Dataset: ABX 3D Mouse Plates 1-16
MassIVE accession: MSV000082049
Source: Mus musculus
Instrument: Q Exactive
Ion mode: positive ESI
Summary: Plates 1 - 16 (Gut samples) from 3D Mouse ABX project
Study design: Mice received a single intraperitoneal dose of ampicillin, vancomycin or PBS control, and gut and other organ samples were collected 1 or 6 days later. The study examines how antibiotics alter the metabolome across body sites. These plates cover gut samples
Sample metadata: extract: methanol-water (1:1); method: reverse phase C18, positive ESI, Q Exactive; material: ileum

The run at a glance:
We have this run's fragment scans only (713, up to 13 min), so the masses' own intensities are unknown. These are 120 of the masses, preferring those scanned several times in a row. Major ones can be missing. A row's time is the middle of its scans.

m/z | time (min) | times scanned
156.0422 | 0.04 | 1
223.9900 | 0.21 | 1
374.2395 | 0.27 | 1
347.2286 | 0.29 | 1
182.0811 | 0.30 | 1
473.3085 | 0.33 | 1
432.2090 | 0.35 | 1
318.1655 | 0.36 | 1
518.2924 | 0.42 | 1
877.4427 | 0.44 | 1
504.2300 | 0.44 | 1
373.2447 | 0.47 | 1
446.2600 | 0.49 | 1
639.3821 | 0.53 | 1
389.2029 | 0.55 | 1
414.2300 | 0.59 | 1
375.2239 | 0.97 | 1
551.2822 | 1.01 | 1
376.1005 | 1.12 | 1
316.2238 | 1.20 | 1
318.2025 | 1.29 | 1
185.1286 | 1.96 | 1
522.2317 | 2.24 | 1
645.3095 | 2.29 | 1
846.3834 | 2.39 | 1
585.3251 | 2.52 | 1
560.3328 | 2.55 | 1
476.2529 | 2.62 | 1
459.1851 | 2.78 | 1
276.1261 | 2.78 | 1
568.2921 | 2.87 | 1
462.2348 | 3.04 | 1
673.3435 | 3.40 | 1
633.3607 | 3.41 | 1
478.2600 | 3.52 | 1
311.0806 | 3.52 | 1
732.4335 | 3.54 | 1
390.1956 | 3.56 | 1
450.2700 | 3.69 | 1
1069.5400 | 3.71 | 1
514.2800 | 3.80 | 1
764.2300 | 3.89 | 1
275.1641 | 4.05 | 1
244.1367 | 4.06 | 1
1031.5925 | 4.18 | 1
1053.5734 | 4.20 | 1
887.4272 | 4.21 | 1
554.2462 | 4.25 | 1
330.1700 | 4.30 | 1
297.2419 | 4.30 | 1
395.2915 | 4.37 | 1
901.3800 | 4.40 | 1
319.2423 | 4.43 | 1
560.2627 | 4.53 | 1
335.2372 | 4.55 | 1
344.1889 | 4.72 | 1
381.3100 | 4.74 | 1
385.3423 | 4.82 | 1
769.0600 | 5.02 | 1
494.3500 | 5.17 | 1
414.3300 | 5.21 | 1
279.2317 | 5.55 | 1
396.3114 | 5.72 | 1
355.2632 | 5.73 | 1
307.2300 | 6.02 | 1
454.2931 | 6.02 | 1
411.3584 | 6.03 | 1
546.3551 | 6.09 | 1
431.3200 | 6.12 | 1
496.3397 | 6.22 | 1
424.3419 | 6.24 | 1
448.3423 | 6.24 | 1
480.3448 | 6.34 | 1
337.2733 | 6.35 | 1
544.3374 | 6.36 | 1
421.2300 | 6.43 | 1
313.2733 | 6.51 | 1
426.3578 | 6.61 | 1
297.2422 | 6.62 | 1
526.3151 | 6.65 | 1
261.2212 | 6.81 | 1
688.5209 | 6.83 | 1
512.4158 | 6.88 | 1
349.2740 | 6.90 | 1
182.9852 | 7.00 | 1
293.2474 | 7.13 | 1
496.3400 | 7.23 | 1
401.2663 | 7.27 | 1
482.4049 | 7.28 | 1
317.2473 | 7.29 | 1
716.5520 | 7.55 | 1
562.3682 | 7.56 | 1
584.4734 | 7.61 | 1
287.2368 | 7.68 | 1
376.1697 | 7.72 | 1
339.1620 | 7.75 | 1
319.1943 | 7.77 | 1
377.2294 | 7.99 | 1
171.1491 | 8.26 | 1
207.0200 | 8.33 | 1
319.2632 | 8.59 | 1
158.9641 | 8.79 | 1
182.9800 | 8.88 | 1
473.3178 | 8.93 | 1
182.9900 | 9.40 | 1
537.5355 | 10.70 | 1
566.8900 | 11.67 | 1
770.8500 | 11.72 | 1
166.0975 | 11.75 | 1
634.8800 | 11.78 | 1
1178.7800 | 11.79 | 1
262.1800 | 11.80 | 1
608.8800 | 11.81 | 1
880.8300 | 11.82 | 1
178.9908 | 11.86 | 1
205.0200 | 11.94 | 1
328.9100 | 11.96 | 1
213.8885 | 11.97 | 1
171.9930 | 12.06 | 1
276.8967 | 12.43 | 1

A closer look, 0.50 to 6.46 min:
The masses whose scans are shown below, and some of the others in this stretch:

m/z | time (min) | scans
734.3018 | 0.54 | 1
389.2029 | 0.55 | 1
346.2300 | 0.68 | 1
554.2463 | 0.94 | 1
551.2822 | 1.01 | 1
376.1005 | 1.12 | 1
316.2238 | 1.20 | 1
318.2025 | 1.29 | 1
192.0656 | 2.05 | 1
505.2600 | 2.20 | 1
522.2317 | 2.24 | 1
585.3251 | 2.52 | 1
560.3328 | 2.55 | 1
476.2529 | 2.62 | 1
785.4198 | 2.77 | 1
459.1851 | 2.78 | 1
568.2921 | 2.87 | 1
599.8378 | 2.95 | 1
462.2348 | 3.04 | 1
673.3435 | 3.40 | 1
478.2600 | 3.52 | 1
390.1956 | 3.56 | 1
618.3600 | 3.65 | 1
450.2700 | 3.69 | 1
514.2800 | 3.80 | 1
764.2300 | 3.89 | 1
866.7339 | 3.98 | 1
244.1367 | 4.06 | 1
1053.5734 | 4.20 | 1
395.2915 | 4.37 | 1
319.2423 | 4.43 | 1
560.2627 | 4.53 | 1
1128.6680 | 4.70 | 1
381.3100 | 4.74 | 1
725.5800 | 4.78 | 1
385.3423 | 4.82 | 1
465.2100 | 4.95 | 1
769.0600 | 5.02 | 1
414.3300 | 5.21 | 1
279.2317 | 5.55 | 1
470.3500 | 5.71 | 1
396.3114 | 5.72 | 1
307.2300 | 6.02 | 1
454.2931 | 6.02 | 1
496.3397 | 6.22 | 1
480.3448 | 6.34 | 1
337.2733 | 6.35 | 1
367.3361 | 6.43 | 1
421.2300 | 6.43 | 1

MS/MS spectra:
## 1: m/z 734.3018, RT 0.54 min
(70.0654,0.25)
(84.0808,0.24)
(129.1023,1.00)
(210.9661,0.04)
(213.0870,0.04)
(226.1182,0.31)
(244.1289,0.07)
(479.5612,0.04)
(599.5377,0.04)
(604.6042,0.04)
Likely formula C29H47N7O13S ([M+H]+, ion C29H48N7O13S+). Class: Polypeptides.
Chance of each structure for C29H47N7O13S [M+H]+:
- CSCCC(NC(=O)C(CC(=O)O)NC(=O)C1CCCN1C(=O)C(CCC(=O)O)NC(=O)C(CCCCN)NC(=O)C(N)CC(=O)O)C(=O)O (in silico) (10%)
- CSCCC(NC(=O)C(CC(=O)O)NC(=O)C1CCCN1C(=O)C(CCC(=O)O)NC(=O)C(CC(=O)O)NC(=O)C(N)CCCCN)C(=O)O (in silico) (4%)
- not listed (86%)
Assigned peaks:
- m/z 70.0654 C4H8N+
- m/z 84.0808 C5H10N+
- m/z 129.1023 C6H13N2O+
- m/z 210.9661 C3H3N2O7S+
- m/z 213.0870 C9H13N2O4+
- m/z 226.1182 C10H16N3O3+
- m/z 244.1289 C10H18N3O4+

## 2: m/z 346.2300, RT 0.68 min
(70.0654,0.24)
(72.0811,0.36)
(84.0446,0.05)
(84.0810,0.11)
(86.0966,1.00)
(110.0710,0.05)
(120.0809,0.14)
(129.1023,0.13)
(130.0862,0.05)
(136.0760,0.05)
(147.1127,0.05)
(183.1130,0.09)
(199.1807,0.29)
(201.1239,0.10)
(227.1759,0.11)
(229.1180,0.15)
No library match. No formula scored well. Small ions: 147.1127 C6H15N2O2+, 129.1023 C6H13N2O+, 120.0809 C8H10N+, 86.0966 C5H12N+, 84.0810 C5H10N+, 72.0811 C4H10N+, 70.0654 C4H8N+.

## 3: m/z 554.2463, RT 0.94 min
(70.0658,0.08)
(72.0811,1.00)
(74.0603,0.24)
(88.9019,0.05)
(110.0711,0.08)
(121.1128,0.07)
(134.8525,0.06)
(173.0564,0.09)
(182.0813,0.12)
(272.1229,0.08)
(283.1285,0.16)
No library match. No formula scored well. Small ions: 173.0564 C6H9N2O4+, 110.0711 C5H8N3+, 74.0603 C3H8NO+, 72.0811 C4H10N+, 70.0658 C4H8N+.

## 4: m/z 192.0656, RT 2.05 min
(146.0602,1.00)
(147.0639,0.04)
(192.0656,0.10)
Likely formula C10H9NO3 ([M+H]+, ion C10H10NO3+).
Chance of each structure for C10H9NO3 [M+H]+:
- 5-hydroxyindole-3-acetic acid, O=C(O)Cc1c[nH]c2ccc(O)cc12 (32%)
- (2-oxo-2,3-dihydro-1H-indol-3-yl)acetic acid, O=C(O)CC1C(O)=Nc2ccccc21 (4%)
- not listed (64%)
Assigned peaks:
- m/z 146.0602 C9H8NO+ (CH2O2 lost)
- m/z 192.0656 C10H10NO3+ precursor

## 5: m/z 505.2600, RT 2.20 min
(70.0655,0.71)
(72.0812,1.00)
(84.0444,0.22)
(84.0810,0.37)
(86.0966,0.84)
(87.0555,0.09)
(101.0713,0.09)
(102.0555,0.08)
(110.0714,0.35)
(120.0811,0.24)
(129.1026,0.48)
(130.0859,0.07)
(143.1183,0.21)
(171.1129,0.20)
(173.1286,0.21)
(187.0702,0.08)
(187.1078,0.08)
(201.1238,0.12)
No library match. No formula scored well. Small ions: 173.1286 C8H17N2O2+, 171.1129 C8H15N2O2+, 143.1183 C7H15N2O+, 129.1026 C6H13N2O+, 120.0811 C8H10N+, 110.0714 C5H8N3+, 102.0555 C4H8NO2+, 101.0713 C4H9N2O+, 87.0555 C3H7N2O+, 86.0966 C5H12N+, 84.0810 C5H10N+, 84.0444 C4H6NO+, 72.0812 C4H10N+, 70.0655 C4H8N+.

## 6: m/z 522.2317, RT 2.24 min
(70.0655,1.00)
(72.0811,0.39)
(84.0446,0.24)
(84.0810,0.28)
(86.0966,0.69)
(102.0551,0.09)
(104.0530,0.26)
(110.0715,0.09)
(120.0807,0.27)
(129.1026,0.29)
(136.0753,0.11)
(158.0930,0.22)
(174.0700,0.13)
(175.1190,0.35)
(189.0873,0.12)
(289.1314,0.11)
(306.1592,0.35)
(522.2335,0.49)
Ion formula probably C22H37KN5O7+. Another ion of the same compound would help confirm this.
Assigned peaks:
- m/z 70.0655 C4H8N+
- m/z 72.0811 C4H10N+
- m/z 84.0446 C4H6NO+
- m/z 84.0810 C5H10N+
- m/z 86.0966 C5H12N+
- m/z 102.0551 C4H8NO2+
- m/z 110.0715 C5H8N3+
- m/z 120.0807 C8H10N+
- m/z 129.1026 C6H13N2O+
- m/z 136.0753 C8H10NO+
- m/z 158.0930 C6H12N3O2+
- m/z 175.1190 C6H15N4O2+
- m/z 189.0873 C7H13N2O4+
- m/z 289.1314 C14H22KN2O2+
- m/z 522.2335 C22H37KN5O7+ precursor

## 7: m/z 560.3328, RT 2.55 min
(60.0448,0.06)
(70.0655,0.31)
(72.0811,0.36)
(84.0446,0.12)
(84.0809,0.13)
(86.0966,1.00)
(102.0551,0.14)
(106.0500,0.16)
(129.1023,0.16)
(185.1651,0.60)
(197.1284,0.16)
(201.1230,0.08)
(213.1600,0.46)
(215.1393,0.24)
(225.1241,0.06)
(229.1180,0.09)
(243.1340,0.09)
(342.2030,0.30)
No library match. Candidate ion formulas, none certain: C30H46N3O7+, score 0.48. Small ions: 129.1023 C6H13N2O+, 106.0500 C3H8NO3+, 102.0551 C4H8NO2+, 86.0966 C5H12N+, 84.0809 C5H10N+, 84.0446 C4H6NO+, 72.0811 C4H10N+, 70.0655 C4H8N+, 60.0448 C2H6NO+.

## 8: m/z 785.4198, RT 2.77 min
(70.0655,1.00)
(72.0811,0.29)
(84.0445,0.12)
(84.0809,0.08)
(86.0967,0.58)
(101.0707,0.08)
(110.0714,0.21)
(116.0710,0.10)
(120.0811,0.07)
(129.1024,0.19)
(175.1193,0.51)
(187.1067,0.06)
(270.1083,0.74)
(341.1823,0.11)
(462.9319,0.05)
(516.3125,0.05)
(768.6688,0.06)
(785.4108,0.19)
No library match. No formula scored well. Small ions: 129.1024 C6H13N2O+, 120.0811 C8H10N+, 116.0710 C5H10NO2+, 110.0714 C5H8N3+, 101.0707 C4H9N2O+, 86.0967 C5H12N+, 84.0809 C5H10N+, 84.0445 C4H6NO+, 72.0811 C4H10N+, 70.0655 C4H8N+.

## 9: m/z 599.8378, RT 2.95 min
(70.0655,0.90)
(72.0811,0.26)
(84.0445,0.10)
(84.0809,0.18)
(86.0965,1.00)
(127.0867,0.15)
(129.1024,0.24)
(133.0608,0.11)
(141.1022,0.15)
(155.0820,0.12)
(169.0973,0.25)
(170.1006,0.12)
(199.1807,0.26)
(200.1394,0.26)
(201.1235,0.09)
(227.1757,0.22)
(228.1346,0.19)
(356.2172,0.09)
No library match. No formula scored well. Small ions: 169.0973 C8H13N2O2+, 155.0820 C7H11N2O2+, 141.1022 C7H13N2O+, 129.1024 C6H13N2O+, 127.0867 C6H11N2O+, 86.0965 C5H12N+, 84.0809 C5H10N+, 84.0445 C4H6NO+, 72.0811 C4H10N+, 70.0655 C4H8N+.

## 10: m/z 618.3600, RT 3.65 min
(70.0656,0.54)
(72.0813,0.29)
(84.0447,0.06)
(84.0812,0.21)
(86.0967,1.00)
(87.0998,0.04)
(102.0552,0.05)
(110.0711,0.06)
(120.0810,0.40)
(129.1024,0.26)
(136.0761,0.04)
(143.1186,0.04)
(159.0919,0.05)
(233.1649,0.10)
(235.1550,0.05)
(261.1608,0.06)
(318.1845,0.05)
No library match. No formula scored well. Small ions: 129.1024 C6H13N2O+, 120.0810 C8H10N+, 110.0711 C5H8N3+, 86.0967 C5H12N+, 84.0812 C5H10N+, 84.0447 C4H6NO+, 72.0813 C4H10N+, 70.0656 C4H8N+.

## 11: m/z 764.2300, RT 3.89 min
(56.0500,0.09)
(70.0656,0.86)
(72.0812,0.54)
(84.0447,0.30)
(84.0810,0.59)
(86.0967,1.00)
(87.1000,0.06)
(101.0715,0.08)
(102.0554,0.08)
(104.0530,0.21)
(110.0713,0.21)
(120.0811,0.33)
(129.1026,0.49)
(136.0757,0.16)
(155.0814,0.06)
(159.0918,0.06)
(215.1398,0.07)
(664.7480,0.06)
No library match. No formula scored well. Small ions: 159.0918 C10H11N2+, 155.0814 C7H11N2O2+, 136.0757 C8H10NO+, 129.1026 C6H13N2O+, 120.0811 C8H10N+, 110.0713 C5H8N3+, 102.0554 C4H8NO2+, 101.0715 C4H9N2O+, 86.0967 C5H12N+, 84.0810 C5H10N+, 84.0447 C4H6NO+, 72.0812 C4H10N+, 70.0656 C4H8N+, 56.0500 C3H6N+.

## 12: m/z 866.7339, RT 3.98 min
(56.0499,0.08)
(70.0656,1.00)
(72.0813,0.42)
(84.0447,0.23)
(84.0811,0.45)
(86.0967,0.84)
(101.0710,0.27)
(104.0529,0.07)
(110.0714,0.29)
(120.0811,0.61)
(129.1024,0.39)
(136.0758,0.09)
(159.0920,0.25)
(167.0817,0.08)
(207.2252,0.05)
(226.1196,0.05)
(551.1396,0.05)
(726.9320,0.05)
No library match. No formula scored well. Small ions: 167.0817 C8H11N2O2+, 159.0920 C10H11N2+, 136.0758 C8H10NO+, 129.1024 C6H13N2O+, 120.0811 C8H10N+, 110.0714 C5H8N3+, 101.0710 C4H9N2O+, 86.0967 C5H12N+, 84.0811 C5H10N+, 84.0447 C4H6NO+, 72.0813 C4H10N+, 70.0656 C4H8N+, 56.0499 C3H6N+.

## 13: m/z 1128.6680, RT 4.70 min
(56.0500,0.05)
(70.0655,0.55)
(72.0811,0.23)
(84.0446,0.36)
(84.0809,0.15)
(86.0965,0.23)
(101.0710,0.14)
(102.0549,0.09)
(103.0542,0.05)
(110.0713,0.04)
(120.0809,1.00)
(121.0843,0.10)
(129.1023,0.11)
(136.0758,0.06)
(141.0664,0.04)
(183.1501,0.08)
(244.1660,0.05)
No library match. No formula scored well. Small ions: 136.0758 C8H10NO+, 129.1023 C6H13N2O+, 120.0809 C8H10N+, 103.0542 C8H7+, 102.0549 C4H8NO2+, 101.0710 C4H9N2O+, 86.0965 C5H12N+, 84.0809 C5H10N+, 84.0446 C4H6NO+, 72.0811 C4H10N+, 70.0655 C4H8N+.

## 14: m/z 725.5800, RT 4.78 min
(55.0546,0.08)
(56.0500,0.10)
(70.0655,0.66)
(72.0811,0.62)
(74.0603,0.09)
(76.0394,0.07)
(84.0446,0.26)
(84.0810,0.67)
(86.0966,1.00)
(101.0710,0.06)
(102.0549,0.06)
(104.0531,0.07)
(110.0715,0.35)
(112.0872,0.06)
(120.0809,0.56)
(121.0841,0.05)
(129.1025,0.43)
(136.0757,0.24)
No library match. No formula scored well. Small ions: 136.0757 C8H10NO+, 129.1025 C6H13N2O+, 120.0809 C8H10N+, 112.0872 C5H10N3+, 110.0715 C5H8N3+, 102.0549 C4H8NO2+, 101.0710 C4H9N2O+, 86.0966 C5H12N+, 84.0810 C5H10N+, 84.0446 C4H6NO+, 76.0394 C2H6NO2+, 74.0603 C3H8NO+, 72.0811 C4H10N+, 70.0655 C4H8N+, 56.0500 C3H6N+, 55.0546 C4H7+.

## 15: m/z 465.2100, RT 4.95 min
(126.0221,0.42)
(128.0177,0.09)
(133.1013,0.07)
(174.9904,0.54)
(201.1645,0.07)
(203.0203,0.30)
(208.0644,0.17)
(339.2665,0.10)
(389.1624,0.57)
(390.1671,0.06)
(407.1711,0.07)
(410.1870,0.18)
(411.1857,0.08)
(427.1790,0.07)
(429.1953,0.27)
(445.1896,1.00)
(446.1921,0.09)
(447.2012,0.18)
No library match. No formula scored well. Neutral losses: H2O to 447.2012. Small ions: 133.1013 C10H13+.

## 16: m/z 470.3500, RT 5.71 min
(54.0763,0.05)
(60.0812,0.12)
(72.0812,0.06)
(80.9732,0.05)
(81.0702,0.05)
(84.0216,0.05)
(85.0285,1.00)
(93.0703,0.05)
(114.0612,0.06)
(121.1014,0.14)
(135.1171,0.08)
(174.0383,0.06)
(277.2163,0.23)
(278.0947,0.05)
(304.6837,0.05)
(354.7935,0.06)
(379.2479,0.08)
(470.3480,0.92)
A weak lead: CAR 19:2;O2, C26H47NO6, [M+H]+.
Assigned peaks:
- m/z 60.0812 C3H10N+
- m/z 72.0812 C4H10N+
- m/z 81.0702 C6H9+
- m/z 85.0285 C4H5O2+
- m/z 93.0703 C7H9+
- m/z 121.1014 C9H13+
- m/z 135.1171 C10H15+
- m/z 277.2163 C18H29O2+
- m/z 470.3480 C26H48NO6+ precursor

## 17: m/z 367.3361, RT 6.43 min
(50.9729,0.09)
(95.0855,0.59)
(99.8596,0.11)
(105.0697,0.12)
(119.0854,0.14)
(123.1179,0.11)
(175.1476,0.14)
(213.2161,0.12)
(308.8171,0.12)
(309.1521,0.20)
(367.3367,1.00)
Composition C27H43+; not identified further. Class: Steroids and steroid derivatives. A better scan would help confirm this.
Chance of each structure:
- 7alpha-Hydroxycholesterol, CC(C)CCCC(C)C1CCC2C3C(O)C=C4CC(O)CCC4(C)C3CCC12C as [M+H-2H2O]+ (22%)
- CC(C)CCCC(C)C1CCC2(O)C3CC=C4CC(O)CCC4(C)C3CCC12C as [M+H-2H2O]+ (13%)
- CC(C)CCCC(C)C1CCC2C3=CC=C4CC=CCC4(C)C3CCC21C as [M+H]+ (9%)
- 22R-hydroxycholesterol (LMST01010086), CC(C)CCC(O)C(C)C1CCC2C3CC=C4CC(O)CCC4(C)C3CCC12C as [M+H-2H2O]+ (8%)
- not listed (48%)
Assigned peaks:
- m/z 95.0855 C7H11+
- m/z 105.0697 C8H9+
- m/z 119.0854 C9H11+
- m/z 123.1179 C9H15+
- m/z 175.1476 C13H19+
- m/z 367.3367 C27H43+ precursor

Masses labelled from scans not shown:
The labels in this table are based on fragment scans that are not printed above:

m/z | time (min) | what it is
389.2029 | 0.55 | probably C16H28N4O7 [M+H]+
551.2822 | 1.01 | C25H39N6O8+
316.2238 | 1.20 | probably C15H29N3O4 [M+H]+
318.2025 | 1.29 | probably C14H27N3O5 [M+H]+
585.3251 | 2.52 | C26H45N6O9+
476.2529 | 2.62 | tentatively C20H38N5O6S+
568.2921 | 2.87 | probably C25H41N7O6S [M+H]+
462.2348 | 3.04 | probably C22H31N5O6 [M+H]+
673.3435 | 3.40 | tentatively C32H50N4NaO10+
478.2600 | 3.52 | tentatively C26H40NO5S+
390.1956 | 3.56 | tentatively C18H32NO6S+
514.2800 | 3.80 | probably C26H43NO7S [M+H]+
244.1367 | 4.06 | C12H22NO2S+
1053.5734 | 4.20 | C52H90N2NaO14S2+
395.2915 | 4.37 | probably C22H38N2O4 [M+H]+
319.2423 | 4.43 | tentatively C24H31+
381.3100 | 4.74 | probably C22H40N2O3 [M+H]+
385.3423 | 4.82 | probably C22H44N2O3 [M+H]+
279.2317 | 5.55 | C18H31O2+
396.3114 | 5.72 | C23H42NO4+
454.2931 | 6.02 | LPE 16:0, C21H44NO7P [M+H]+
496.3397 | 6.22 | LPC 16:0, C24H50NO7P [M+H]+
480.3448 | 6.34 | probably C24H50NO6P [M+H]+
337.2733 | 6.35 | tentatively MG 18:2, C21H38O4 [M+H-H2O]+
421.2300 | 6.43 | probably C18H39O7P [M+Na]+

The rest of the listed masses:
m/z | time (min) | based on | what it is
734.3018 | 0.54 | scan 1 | probably C29H47N7O13S [M+H]+
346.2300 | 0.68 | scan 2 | unknown
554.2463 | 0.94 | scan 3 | unknown
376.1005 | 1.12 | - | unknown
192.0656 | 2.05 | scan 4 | probably C10H9NO3 [M+H]+
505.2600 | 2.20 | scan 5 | unknown
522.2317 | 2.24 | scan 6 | tentatively C22H37KN5O7+
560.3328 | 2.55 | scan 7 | unknown
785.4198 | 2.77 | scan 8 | unknown
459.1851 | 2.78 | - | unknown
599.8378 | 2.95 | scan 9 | unknown
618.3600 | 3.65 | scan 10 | unknown
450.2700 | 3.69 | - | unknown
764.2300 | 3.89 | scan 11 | unknown
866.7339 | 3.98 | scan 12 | unknown
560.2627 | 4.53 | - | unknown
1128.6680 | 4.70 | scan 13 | unknown
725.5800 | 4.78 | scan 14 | unknown
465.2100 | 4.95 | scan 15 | unknown
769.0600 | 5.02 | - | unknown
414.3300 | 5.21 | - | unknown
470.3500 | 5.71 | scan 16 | tentatively CAR 19:2;O2, C26H47NO6 [M+H]+
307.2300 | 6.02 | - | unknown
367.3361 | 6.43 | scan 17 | probably C27H43+